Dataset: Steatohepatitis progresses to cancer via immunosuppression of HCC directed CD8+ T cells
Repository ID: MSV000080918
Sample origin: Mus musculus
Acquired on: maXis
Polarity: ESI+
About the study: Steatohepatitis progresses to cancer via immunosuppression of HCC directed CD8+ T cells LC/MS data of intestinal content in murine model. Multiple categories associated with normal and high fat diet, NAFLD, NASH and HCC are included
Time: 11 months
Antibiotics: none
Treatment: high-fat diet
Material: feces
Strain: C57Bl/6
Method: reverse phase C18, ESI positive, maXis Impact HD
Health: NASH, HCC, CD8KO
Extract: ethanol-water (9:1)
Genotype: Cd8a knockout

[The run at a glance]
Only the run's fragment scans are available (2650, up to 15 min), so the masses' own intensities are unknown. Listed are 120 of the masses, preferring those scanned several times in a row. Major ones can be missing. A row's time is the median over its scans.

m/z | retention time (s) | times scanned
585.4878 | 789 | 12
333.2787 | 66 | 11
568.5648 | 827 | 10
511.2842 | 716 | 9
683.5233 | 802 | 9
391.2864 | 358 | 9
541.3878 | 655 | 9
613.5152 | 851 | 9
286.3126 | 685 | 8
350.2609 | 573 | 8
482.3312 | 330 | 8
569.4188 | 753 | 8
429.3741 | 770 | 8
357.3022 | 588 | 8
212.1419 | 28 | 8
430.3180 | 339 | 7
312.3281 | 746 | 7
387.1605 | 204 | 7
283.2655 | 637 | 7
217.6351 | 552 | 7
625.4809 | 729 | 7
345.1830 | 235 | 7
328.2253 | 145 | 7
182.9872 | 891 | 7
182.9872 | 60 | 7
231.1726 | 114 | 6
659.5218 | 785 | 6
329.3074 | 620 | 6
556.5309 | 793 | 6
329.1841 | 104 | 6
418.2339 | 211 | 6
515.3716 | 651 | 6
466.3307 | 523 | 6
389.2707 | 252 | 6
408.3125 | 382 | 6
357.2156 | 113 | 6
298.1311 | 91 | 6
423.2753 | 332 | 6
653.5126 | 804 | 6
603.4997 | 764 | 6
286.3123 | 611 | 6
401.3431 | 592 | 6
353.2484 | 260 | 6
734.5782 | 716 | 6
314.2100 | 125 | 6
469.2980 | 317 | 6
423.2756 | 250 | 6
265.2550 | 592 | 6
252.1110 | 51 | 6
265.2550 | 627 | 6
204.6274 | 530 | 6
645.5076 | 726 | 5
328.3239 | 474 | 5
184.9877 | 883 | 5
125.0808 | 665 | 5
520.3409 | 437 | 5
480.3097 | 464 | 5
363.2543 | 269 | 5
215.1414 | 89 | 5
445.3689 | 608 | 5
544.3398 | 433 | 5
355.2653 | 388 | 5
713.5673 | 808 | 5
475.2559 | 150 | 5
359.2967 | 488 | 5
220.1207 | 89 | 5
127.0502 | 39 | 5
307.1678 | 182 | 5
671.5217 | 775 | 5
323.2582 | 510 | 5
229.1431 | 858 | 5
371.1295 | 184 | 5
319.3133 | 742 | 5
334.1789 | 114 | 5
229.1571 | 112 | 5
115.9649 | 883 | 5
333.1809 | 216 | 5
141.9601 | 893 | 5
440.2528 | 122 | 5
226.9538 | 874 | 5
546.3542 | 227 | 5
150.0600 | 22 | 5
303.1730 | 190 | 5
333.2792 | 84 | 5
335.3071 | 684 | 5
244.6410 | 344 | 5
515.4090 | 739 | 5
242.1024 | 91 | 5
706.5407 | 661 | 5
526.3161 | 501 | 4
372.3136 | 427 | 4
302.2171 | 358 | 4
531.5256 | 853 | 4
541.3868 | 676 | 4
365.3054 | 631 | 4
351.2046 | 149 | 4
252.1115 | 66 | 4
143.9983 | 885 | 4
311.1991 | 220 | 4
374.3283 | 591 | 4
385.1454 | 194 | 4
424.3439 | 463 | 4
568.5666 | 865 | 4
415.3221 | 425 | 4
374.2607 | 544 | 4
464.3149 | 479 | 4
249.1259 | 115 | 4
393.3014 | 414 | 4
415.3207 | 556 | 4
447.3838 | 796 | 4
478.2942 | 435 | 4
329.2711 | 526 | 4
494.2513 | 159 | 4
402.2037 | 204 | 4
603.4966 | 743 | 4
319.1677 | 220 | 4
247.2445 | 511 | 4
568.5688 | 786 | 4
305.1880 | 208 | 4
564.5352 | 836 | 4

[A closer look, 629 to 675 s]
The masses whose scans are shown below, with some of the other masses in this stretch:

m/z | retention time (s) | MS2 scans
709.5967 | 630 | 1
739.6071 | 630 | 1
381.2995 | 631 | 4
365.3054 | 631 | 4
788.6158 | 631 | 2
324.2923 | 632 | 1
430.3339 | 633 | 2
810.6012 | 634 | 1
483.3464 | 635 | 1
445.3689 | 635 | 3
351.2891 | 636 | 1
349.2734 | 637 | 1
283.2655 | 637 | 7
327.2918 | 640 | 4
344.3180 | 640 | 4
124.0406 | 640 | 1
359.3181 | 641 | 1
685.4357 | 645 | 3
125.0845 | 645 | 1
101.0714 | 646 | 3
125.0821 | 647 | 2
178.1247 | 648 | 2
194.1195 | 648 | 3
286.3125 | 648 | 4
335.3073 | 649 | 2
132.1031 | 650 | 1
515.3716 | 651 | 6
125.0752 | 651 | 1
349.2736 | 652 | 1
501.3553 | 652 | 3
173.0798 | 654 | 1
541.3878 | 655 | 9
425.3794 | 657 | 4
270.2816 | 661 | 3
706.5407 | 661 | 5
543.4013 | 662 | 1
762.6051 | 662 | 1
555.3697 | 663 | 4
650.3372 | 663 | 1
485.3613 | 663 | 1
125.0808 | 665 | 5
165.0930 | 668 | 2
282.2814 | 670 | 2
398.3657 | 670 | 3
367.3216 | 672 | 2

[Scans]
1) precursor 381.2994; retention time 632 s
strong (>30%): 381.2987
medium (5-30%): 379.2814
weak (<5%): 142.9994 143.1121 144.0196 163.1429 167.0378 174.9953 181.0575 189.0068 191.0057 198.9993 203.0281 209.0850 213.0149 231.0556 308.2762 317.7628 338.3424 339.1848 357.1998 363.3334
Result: Tentative composition C21H42NaO4+. This scan alone may not settle the call.

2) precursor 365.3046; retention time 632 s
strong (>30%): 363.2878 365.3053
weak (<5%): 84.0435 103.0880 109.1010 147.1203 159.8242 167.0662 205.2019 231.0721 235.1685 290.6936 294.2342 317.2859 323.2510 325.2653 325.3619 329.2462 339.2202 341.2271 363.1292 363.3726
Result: The ion is C21H42NaO3+. Another ion of the same compound would help confirm this.

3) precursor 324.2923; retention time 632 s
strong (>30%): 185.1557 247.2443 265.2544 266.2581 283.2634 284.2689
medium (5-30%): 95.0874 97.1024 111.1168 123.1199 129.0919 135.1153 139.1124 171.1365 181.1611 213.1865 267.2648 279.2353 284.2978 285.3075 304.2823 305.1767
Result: Tentative composition C20H38NO2+. This scan alone may not settle the call.
Assigned peaks:
95.0874: C7H11+
97.1024: C7H13+
111.1168: C8H15+
129.0919: C7H13O2+ loss of C13H25N
139.1124: C9H15O+ loss of C11H23NO
181.1611: C12H21O+ loss of C8H17NO
185.1557: C11H21O2+ loss of C9H17N
213.1865: C13H25O2+ loss of C7H13N
247.2443: C18H31+ loss of C2H7NO2
265.2544: C18H33O+ loss of C2H5NO
279.2353: C18H31O2+ loss of C2H7N
283.2634: C18H35O2+ loss of C2H3N

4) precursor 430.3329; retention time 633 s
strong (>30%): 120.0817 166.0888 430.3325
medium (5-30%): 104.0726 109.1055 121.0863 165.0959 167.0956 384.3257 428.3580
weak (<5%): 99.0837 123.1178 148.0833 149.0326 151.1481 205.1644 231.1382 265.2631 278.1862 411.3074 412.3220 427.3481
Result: C27H44NO3+; most likely C27H43NO3 as [M+H]+. No structure assigned. Likely class: Carboxylic acids and derivatives.
Assigned peaks:
104.0726: C4H10NO2+
120.0817: C8H10N+
166.0888: C9H12NO2+
384.3257: C26H42NO+ loss of CH2O2
412.3220: C27H42NO2+ loss of H2O
430.3325: C27H44NO3+ (precursor)

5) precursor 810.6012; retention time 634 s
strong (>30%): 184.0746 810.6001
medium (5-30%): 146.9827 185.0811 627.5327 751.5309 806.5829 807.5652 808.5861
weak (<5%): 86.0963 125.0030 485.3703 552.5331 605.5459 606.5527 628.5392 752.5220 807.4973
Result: C46H85NO8P+; most likely C46H84NO8P as [M+H]+. No structure assigned. Likely class: Glycerophospholipids.
Assigned peaks:
86.0963: C5H12N+
184.0746: C5H15NO4P+
185.0811: C9H13O4+
751.5309: C43H76O8P+ loss of C3H9N
810.6001: C46H85NO8P+ (precursor)

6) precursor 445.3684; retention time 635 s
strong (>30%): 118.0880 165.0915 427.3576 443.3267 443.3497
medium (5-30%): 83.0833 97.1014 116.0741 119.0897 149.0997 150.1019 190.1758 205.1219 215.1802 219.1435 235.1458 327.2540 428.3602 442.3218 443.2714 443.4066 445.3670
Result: Tentative composition C29H49O3+.

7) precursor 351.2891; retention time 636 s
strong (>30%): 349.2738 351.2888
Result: Tentative composition C22H39O3+. Another ion of the same compound would help confirm this.

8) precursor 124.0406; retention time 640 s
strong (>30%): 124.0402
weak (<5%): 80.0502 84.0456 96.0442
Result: Tentatively nicotinic acid, O=C(O)c1cccnc1 (C6H5NO2, [M+H]+). Likely class: Pyridines and derivatives.
Assigned peaks:
80.0502: C5H6N+ loss of CO2
96.0442: C5H6NO+ loss of CO
124.0402: C6H6NO2+ (precursor)
Ranked candidates for C6H5NO2 [M+H]+:
nicotinic acid, O=C(O)c1cccnc1, p=0.50
Isonicotinic acid, O=C(O)c1ccncc1, p=0.16
2-hydroxyazepin-4-one, O=c1cccnc(O)c1, p=0.12
1,4-dihydrofuro[3,4-b]pyrrol-6-one, O=C1OCc2cc[nH]c21, p=0.05
other, p=0.17

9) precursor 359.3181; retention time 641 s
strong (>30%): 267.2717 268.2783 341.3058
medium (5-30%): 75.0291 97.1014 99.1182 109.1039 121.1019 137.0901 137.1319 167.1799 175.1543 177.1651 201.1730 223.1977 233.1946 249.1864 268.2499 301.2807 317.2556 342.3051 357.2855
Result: The ion is C21H43O4+.
Assigned peaks:
97.1014: C7H13+
99.1182: C7H15+
121.1019: C9H13+
137.1319: C10H17+
167.1799: C12H23+ loss of C9H20O4
177.1651: C13H21+
267.2717: C18H35O+ loss of C3H8O3
341.3058: C21H41O3+ loss of H2O

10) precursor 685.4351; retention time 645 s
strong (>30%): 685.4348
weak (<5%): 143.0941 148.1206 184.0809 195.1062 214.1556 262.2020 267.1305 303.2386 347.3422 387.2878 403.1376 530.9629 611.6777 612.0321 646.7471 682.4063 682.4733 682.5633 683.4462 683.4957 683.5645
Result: The ion is C42H63NaO4P+. Another ion of the same compound would help confirm this.

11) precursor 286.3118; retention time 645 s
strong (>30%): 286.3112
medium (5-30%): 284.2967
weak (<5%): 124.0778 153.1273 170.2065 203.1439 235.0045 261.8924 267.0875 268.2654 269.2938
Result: Tentative composition C18H40NO+. This scan alone may not settle the call.

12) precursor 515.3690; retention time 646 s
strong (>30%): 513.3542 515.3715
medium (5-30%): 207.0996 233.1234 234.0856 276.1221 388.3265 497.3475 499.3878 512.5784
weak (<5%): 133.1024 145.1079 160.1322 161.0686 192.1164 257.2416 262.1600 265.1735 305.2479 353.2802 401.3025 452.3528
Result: Tentative composition C30H52NaO5+. This scan alone may not settle the call.

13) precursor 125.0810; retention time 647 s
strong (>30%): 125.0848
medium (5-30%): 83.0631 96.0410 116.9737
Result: The ion is C5H9N4+. This scan alone may not settle the call.

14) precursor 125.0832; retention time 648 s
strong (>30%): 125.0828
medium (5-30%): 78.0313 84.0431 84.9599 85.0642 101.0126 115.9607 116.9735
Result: Tentative composition C5H9N4+. This scan alone may not settle the call.

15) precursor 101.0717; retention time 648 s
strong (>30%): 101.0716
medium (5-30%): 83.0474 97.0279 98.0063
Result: Tentative composition C4H9N2O+.

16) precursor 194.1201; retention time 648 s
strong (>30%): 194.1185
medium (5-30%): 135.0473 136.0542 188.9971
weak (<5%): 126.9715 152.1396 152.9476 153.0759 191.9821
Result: The ion is C11H16NO2+. This scan alone may not settle the call.

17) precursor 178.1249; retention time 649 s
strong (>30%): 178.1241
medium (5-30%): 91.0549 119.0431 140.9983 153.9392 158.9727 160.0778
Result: The ion is C11H16NO+. This scan alone may not settle the call.

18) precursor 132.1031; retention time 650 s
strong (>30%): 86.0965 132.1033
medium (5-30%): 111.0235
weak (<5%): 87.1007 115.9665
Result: [M+H]+ of C6H13NO2; a weak lead is Leucine, CC(C)CC(N)C(=O)O or something close to it. Likely class: Carboxylic acids and derivatives.
Assigned peaks:
86.0965: C5H12N+ loss of CH2O2
132.1033: C6H14NO2+ (precursor)

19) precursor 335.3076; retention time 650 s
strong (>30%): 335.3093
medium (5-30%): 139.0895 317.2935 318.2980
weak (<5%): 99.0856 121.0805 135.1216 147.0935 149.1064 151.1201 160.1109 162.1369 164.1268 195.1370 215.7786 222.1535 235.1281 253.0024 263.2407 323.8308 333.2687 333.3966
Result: Tentative composition C21H39N2O+. This scan alone may not settle the call.

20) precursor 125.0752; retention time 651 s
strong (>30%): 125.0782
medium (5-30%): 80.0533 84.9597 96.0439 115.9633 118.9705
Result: Reads as inorganic or metal-containing ion. This scan alone may not settle the call.

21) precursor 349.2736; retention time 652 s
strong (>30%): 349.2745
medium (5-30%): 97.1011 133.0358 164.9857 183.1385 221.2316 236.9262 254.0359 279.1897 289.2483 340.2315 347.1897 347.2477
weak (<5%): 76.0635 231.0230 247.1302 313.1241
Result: Tentative composition C20H38NaO3+. Another ion of the same compound would help confirm this.

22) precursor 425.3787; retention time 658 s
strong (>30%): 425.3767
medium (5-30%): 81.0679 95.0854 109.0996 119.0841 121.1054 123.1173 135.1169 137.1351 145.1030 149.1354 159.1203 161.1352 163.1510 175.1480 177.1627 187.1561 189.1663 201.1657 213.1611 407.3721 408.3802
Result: The ion is C30H49O+.
Assigned peaks:
95.0854: C7H11+
123.1173: C9H15+
135.1169: C10H15+
137.1351: C10H17+
145.1030: C11H13+
149.1354: C11H17+
161.1352: C12H17+
163.1510: C12H19+
175.1480: C13H19+
189.1663: C14H21+
201.1657: C15H21+
407.3721: C30H47+ loss of H2O
425.3767: C30H49O+ (precursor)

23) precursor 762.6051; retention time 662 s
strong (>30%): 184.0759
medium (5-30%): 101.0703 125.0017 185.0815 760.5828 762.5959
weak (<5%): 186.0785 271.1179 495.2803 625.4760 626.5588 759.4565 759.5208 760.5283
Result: PC 34:0, C42H84NO8P, [M+H]+; phosphatidylcholine by its class-specific fragments.
Assigned peaks:
125.0017: C2H6O4P+

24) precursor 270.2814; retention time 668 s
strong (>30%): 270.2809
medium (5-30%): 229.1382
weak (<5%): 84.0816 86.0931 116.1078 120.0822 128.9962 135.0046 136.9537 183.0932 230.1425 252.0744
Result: Tentative composition C17H36NO+. This scan alone may not settle the call.

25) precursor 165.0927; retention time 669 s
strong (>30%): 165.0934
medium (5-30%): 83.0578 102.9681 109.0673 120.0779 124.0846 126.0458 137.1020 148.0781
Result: The ion is C10H13O2+. This scan alone may not settle the call.

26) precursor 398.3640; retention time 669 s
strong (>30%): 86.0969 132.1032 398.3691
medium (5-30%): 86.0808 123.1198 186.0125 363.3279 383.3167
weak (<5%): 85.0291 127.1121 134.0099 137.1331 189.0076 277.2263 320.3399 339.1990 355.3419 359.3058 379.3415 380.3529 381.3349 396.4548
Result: C24H48NO3+; most likely C24H47NO3 as [M+H]+. No structure assigned. Likely class: Carboxylic acids and derivatives.
Assigned peaks:
85.0291: C4H5O2+
86.0969: C5H12N+
127.1121: C8H15O+
132.1032: C6H14NO2+
137.1331: C10H17+
363.3279: C24H43O2+ loss of H2O + NH3
380.3529: C24H46NO2+ loss of H2O
398.3691: C24H48NO3+ (precursor)
Ranked candidates for C24H47NO3 [M+H]+:
4-methyl-2-(octadecanoylamino)pentanoic acid, CCCCCCCCCCCCCCCCCC(=O)NC(CC(C)C)C(=O)O, p=0.34
3-methyl-2-(octadecanoylamino)pentanoic acid, CCCCCCCCCCCCCCCCCC(=O)NC(C(=O)O)C(C)CC, p=0.05
other, p=0.61

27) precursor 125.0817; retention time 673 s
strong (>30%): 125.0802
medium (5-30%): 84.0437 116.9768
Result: Reads as inorganic or metal-containing ion. This scan alone may not settle the call.

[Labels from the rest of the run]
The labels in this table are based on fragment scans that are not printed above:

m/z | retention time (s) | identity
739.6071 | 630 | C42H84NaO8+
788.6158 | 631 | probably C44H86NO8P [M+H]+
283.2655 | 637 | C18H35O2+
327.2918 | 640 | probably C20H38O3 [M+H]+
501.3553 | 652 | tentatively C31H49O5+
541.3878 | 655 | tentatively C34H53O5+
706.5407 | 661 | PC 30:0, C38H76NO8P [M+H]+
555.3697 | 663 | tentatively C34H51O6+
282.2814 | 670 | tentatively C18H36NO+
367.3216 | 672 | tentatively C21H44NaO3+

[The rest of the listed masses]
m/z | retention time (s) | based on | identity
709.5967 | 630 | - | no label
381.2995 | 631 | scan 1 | tentatively C21H42NaO4+
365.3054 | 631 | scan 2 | probably C21H42NaO3+
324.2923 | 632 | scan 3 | tentatively C20H38NO2+
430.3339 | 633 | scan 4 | probably C27H43NO3 [M+H]+
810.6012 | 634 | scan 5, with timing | probably C46H84NO8P [M+H]+, though it may just be [M+Na]+ of the molecule that gives 788.6158 (C44H86NO8P)
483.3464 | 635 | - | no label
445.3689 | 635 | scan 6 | tentatively C29H49O3+
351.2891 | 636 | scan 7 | tentatively C22H39O3+
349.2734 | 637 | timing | probably [M+Na]+ of the molecule that gives 327.2918 (C20H38O3)
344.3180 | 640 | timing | probably [M+NH4]+ of the molecule that gives 327.2918 (C20H38O3)
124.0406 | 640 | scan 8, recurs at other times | tentatively nicotinic acid, C6H5NO2 [M+H]+ (perhaps background, or a peak's tail)
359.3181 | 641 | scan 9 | C21H43O4+
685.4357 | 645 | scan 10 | probably C42H63NaO4P+
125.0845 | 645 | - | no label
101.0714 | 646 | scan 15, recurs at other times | tentatively C4H9N2O+ (perhaps background, or a peak's tail)
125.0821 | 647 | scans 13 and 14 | probably C5H9N4+
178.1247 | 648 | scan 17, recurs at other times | probably C11H16NO+ (perhaps background, or a peak's tail)
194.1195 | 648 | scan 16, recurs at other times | probably C11H16NO2+ (perhaps background, or a peak's tail)
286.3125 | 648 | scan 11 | tentatively C18H40NO+
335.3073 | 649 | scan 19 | tentatively C21H39N2O+
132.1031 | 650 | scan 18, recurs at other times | tentatively Leucine or an isomer, C6H13NO2 [M+H]+ (perhaps background, or a peak's tail)
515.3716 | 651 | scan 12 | tentatively C30H52NaO5+
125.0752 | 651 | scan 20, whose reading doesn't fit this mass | no label
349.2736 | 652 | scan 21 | tentatively C20H38NaO3+
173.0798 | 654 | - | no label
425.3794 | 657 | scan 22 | C30H49O+
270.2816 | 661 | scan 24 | tentatively C17H36NO+
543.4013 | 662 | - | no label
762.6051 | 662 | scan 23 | PC 34:0, C42H84NO8P [M+H]+
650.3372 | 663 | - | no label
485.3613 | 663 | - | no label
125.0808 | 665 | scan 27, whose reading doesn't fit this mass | no label
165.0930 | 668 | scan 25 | probably C10H13O2+
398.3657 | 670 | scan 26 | probably C24H47NO3 [M+H]+

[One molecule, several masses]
- At 640 s, 3 masses probably come from one molecule, C20H38O3: 327.2918 [M+H]+, 349.2734 [M+Na]+ and 344.3180 [M+NH4]+.